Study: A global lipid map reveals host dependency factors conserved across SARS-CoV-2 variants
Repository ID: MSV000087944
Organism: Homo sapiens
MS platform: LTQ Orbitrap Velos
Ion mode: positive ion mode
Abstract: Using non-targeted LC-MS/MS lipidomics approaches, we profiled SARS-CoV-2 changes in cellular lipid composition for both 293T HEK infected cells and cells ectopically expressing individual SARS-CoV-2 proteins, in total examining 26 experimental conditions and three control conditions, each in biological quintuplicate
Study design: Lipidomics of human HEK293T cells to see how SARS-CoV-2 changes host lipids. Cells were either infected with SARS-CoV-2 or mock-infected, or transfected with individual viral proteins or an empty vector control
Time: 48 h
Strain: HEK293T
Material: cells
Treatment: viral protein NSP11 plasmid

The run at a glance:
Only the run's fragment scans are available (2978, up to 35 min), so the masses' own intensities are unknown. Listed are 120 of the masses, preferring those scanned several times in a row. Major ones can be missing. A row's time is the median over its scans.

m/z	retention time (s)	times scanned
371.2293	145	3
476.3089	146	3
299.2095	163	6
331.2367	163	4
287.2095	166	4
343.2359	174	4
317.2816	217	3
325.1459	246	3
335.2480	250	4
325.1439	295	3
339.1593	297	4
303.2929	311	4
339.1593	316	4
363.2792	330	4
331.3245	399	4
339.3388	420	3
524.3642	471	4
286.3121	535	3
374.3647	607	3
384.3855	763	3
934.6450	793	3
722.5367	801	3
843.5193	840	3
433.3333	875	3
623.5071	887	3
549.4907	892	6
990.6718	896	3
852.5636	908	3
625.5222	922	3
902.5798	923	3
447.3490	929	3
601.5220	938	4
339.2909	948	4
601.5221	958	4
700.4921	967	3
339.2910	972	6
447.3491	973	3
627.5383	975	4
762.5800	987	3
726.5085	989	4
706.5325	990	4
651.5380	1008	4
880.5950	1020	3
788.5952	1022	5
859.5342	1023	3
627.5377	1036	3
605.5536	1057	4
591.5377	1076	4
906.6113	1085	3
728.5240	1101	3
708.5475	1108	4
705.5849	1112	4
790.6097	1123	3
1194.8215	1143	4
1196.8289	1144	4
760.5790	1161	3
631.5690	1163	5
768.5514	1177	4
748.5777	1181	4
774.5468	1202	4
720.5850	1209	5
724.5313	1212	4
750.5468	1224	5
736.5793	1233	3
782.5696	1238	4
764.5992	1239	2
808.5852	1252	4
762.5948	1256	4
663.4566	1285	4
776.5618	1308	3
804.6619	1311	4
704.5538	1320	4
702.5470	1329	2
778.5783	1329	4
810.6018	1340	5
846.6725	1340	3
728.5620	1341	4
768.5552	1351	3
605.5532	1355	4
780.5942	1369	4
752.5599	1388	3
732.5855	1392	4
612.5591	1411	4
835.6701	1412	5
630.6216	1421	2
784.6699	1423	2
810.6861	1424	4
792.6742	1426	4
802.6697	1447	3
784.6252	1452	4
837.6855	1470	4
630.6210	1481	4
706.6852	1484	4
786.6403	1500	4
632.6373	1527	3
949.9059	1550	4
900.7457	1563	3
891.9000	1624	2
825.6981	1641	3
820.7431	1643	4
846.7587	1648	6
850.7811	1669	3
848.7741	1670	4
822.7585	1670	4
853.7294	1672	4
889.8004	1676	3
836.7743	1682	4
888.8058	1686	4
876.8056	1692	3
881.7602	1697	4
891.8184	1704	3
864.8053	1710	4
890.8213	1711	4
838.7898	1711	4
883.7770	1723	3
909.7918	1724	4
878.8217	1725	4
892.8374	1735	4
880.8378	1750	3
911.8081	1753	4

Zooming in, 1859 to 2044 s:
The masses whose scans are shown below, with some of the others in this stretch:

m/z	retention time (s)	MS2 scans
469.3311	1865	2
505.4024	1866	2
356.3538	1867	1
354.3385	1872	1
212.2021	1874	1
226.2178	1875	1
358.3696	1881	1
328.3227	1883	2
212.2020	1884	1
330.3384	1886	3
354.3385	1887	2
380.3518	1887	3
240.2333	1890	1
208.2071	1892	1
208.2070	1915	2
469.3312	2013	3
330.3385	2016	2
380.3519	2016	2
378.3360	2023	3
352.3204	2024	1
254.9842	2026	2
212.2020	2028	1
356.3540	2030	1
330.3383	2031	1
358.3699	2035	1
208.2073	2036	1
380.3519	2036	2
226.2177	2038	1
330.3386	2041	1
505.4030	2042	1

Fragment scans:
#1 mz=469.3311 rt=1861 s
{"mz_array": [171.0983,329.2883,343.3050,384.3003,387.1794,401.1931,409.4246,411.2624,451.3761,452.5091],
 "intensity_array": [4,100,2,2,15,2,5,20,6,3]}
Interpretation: Ion formula probably C28H46NaO4+. A better scan would help confirm this. Much of the strong signal is not assigned to this ion.

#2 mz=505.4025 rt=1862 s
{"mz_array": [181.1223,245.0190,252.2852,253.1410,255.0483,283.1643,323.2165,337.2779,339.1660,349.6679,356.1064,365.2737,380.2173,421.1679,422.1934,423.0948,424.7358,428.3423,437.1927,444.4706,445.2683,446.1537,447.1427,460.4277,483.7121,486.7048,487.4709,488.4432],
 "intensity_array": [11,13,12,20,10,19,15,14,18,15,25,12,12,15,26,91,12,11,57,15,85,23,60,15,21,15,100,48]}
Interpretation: Ion formula probably C30H53N2O4+. A better scan would help confirm this. Much of the strong signal is not assigned to this ion.

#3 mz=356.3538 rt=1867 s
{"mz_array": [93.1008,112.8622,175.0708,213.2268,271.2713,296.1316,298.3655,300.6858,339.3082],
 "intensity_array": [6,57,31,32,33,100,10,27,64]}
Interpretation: Ion formula probably C22H46NO2+.

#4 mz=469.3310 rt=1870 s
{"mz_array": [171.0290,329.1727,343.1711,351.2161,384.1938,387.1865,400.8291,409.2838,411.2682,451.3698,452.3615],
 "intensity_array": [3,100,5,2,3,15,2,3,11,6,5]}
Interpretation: Ion formula probably C28H46NaO4+.

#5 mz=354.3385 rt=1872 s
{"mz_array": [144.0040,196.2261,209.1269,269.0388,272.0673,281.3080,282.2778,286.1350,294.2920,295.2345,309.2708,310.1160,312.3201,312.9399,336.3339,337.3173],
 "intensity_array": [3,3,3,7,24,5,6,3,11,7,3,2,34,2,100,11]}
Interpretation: Ion formula probably C22H44NO2+. Much of the strong signal is not assigned to this ion.

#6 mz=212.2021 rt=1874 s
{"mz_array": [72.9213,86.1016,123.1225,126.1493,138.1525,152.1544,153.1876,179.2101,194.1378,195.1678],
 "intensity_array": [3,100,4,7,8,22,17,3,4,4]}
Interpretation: Ion formula probably C13H26NO+. A better scan would help confirm this. Much of the strong signal is not assigned to this ion.

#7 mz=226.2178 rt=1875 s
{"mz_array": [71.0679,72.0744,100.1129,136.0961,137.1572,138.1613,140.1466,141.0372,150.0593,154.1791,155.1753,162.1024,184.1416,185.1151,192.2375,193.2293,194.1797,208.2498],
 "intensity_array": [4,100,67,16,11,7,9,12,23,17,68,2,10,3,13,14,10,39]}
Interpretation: Ion formula probably C14H28NO+. A better scan would help confirm this. Much of the strong signal is not assigned to this ion.

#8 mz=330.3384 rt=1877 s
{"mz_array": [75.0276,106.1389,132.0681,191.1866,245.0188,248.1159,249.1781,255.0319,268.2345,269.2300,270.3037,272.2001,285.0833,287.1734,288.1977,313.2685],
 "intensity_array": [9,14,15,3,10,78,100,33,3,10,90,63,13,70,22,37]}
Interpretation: Ion formula probably C20H44NO2+. Much of the strong signal is not assigned to this ion.

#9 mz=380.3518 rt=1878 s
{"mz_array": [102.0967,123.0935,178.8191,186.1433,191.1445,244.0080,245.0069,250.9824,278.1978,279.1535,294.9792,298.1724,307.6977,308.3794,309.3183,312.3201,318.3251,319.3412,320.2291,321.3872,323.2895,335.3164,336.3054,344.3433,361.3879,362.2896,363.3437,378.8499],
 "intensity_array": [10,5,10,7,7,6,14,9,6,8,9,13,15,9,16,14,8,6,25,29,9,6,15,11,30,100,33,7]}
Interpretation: Ion formula probably C22H47NNaO2+. This ion alone may not settle the call.

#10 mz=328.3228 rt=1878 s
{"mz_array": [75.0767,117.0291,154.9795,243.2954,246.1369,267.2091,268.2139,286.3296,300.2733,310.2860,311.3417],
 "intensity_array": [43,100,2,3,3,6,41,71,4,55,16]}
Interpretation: Ion formula probably C20H42NO2+. Much of the strong signal is not assigned to this ion.

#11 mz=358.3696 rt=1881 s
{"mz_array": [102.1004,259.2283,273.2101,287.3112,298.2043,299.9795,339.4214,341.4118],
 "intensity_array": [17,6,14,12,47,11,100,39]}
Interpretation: Ion formula probably C22H48NO2+.

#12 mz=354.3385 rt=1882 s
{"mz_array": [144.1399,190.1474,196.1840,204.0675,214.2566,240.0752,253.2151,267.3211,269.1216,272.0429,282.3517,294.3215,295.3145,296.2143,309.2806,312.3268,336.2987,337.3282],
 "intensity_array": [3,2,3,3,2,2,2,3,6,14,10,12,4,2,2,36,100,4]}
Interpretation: Ion formula probably C22H44NO2+. Much of the strong signal is not assigned to this ion.

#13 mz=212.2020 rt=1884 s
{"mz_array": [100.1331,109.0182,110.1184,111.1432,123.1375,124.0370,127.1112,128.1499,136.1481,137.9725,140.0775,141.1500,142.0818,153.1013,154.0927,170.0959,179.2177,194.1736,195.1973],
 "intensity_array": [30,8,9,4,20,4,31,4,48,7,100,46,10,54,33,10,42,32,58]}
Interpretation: Ion formula probably C13H26NO+. A better scan would help confirm this. Much of the strong signal is not assigned to this ion.

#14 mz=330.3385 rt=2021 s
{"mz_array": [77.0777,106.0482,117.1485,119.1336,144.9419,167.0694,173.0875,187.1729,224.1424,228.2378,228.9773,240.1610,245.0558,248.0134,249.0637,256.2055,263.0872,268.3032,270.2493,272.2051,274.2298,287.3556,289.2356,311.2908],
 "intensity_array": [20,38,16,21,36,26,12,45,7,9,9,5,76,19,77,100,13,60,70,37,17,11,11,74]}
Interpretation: Ion formula probably C20H44NO2+. Much of the strong signal is not assigned to this ion.

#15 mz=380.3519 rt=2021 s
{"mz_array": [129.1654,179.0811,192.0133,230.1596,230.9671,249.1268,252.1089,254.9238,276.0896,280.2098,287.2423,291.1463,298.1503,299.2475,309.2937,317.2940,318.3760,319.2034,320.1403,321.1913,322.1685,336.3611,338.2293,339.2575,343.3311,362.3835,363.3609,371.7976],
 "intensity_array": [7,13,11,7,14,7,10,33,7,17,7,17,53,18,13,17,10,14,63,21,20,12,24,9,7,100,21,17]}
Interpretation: Ion formula probably C22H47NNaO2+. This ion alone may not settle the call. Much of the strong signal is not assigned to this ion.

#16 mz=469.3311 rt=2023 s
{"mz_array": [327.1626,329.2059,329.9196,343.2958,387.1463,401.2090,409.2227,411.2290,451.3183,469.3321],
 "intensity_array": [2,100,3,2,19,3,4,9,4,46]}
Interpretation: Ion formula probably C28H46NaO4+. A better scan would help confirm this.

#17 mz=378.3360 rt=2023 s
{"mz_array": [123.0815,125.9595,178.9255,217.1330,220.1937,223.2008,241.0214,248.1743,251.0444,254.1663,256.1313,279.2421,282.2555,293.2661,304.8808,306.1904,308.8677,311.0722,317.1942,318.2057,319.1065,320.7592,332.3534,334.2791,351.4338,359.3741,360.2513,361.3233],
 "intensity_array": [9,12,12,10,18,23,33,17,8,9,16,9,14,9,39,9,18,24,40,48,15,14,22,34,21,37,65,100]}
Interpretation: Ion formula C22H45NNaO2+; adduct and structure open. This ion alone may not settle the call. Much of the strong signal is not assigned to this ion.

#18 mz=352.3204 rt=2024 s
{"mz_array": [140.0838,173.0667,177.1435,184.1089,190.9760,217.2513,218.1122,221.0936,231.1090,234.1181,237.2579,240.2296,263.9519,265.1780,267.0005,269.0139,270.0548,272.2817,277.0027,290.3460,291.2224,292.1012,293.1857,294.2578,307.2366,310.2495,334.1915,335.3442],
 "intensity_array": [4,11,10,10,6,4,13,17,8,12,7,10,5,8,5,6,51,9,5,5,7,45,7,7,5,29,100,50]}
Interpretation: Ion formula probably C20H43NNaO2+. This ion alone may not settle the call. Much of the strong signal is not assigned to this ion.

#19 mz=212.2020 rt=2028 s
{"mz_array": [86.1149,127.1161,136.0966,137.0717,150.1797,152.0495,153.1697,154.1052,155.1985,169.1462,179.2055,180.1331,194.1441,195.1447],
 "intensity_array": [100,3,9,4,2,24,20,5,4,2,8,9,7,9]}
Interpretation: Ion formula probably C13H26NO+. A better scan would help confirm this. Much of the strong signal is not assigned to this ion.

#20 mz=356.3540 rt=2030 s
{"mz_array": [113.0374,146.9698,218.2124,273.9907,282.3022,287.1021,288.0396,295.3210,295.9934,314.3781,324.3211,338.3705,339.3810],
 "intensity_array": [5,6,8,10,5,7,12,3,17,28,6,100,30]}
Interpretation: Ion formula C22H46NO2+; adduct and structure open. Much of the strong signal is not assigned to this ion.

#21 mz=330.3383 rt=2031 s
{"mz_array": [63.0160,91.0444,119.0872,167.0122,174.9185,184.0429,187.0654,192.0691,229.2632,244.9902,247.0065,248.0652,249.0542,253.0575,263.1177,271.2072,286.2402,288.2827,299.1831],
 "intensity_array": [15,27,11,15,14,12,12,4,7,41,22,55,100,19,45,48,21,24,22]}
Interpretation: Ion formula probably C20H44NO2+. Much of the strong signal is not assigned to this ion.

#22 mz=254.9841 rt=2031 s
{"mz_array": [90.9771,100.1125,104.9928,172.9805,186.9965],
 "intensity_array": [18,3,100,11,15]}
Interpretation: Reads as salt cluster ion (C5H7O6Na4+). Estimated probability 0.97.

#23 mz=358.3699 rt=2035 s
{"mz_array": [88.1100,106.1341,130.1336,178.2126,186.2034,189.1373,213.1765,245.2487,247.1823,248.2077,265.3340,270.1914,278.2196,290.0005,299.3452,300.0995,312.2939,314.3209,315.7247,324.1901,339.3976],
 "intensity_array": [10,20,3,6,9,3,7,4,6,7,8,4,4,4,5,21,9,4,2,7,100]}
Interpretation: Ion formula probably C22H48NO2+.

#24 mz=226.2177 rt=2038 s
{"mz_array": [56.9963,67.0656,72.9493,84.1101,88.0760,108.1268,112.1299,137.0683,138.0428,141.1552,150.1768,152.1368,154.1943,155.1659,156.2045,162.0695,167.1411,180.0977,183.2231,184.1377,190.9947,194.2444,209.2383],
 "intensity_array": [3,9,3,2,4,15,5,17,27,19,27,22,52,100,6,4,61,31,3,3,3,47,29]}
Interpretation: Ion formula probably C14H28NO+. A better scan would help confirm this. Much of the strong signal is not assigned to this ion.

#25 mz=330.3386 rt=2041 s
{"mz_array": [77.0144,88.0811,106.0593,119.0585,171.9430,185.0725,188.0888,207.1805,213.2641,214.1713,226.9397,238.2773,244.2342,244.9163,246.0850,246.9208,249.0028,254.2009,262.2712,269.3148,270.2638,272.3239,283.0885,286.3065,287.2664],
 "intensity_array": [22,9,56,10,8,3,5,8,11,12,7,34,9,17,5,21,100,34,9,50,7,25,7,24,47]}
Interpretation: Ion formula probably C20H44NO2+. Much of the strong signal is not assigned to this ion.

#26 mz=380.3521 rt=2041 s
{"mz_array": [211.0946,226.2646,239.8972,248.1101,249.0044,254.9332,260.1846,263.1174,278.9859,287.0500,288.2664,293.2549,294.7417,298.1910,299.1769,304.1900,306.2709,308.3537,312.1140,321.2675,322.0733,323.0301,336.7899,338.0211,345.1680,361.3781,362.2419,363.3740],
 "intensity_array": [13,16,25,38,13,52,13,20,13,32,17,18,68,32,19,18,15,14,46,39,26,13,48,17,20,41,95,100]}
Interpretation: Ion formula probably C22H47NNaO2+. This ion alone may not settle the call.

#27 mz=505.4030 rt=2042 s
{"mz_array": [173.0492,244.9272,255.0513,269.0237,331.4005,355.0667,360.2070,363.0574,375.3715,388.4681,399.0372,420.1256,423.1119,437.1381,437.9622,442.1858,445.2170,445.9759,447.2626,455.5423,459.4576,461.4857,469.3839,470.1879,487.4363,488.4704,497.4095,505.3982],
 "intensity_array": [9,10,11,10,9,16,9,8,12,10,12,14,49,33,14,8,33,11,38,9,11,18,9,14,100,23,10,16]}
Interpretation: Ion formula probably C30H53N2O4+. A better scan would help confirm this. Much of the strong signal is not assigned to this ion.

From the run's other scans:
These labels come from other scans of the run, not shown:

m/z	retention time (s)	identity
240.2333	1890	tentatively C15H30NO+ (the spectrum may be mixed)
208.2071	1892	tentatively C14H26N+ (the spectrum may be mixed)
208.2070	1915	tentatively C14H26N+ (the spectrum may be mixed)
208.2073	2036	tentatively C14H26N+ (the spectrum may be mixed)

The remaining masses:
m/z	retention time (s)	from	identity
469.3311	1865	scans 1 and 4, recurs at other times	tentatively C28H46NaO4+ (the spectrum may be mixed) (perhaps background, or a peak's tail)
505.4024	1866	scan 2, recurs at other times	tentatively C30H53N2O4+ (the spectrum may be mixed) (perhaps background, or a peak's tail)
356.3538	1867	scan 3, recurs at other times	tentatively C22H46NO2+ (perhaps background, or a peak's tail)
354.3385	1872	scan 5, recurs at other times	tentatively C22H44NO2+ (the spectrum may be mixed) (perhaps background, or a peak's tail)
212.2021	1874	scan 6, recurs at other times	tentatively C13H26NO+ (the spectrum may be mixed) (perhaps background, or a peak's tail)
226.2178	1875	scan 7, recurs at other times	tentatively C14H28NO+ (the spectrum may be mixed) (perhaps background, or a peak's tail)
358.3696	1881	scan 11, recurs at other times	tentatively C22H48NO2+ (perhaps background, or a peak's tail)
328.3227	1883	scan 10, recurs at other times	tentatively C20H42NO2+ (the spectrum may be mixed) (perhaps background, or a peak's tail)
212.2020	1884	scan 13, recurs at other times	tentatively C13H26NO+ (the spectrum may be mixed) (perhaps background, or a peak's tail)
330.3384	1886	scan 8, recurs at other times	tentatively C20H44NO2+ (the spectrum may be mixed) (perhaps background, or a peak's tail)
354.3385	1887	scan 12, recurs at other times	tentatively C22H44NO2+ (the spectrum may be mixed) (perhaps background, or a peak's tail)
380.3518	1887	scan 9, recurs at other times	tentatively C22H47NNaO2+ (perhaps background, or a peak's tail)
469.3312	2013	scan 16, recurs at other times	tentatively C28H46NaO4+ (perhaps background, or a peak's tail)
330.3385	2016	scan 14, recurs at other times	tentatively C20H44NO2+ (the spectrum may be mixed) (perhaps background, or a peak's tail)
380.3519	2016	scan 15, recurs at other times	tentatively C22H47NNaO2+ (the spectrum may be mixed) (perhaps background, or a peak's tail)
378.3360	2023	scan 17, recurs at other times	probably C22H45NNaO2+ (the spectrum may be mixed) (perhaps background, or a peak's tail)
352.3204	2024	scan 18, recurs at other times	tentatively C20H43NNaO2+ (the spectrum may be mixed) (perhaps background, or a peak's tail)
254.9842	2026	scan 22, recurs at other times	probably a salt cluster ion (perhaps background, or a peak's tail)
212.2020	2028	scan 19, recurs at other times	tentatively C13H26NO+ (the spectrum may be mixed) (perhaps background, or a peak's tail)
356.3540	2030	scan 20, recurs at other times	probably C22H46NO2+ (the spectrum may be mixed) (perhaps background, or a peak's tail)
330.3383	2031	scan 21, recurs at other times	tentatively C20H44NO2+ (the spectrum may be mixed) (perhaps background, or a peak's tail)
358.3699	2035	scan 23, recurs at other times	tentatively C22H48NO2+ (perhaps background, or a peak's tail)
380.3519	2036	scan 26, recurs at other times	tentatively C22H47NNaO2+ (perhaps background, or a peak's tail)
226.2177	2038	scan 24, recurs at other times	tentatively C14H28NO+ (the spectrum may be mixed) (perhaps background, or a peak's tail)
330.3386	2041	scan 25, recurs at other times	tentatively C20H44NO2+ (the spectrum may be mixed) (perhaps background, or a peak's tail)
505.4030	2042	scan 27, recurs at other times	tentatively C30H53N2O4+ (the spectrum may be mixed) (perhaps background, or a peak's tail)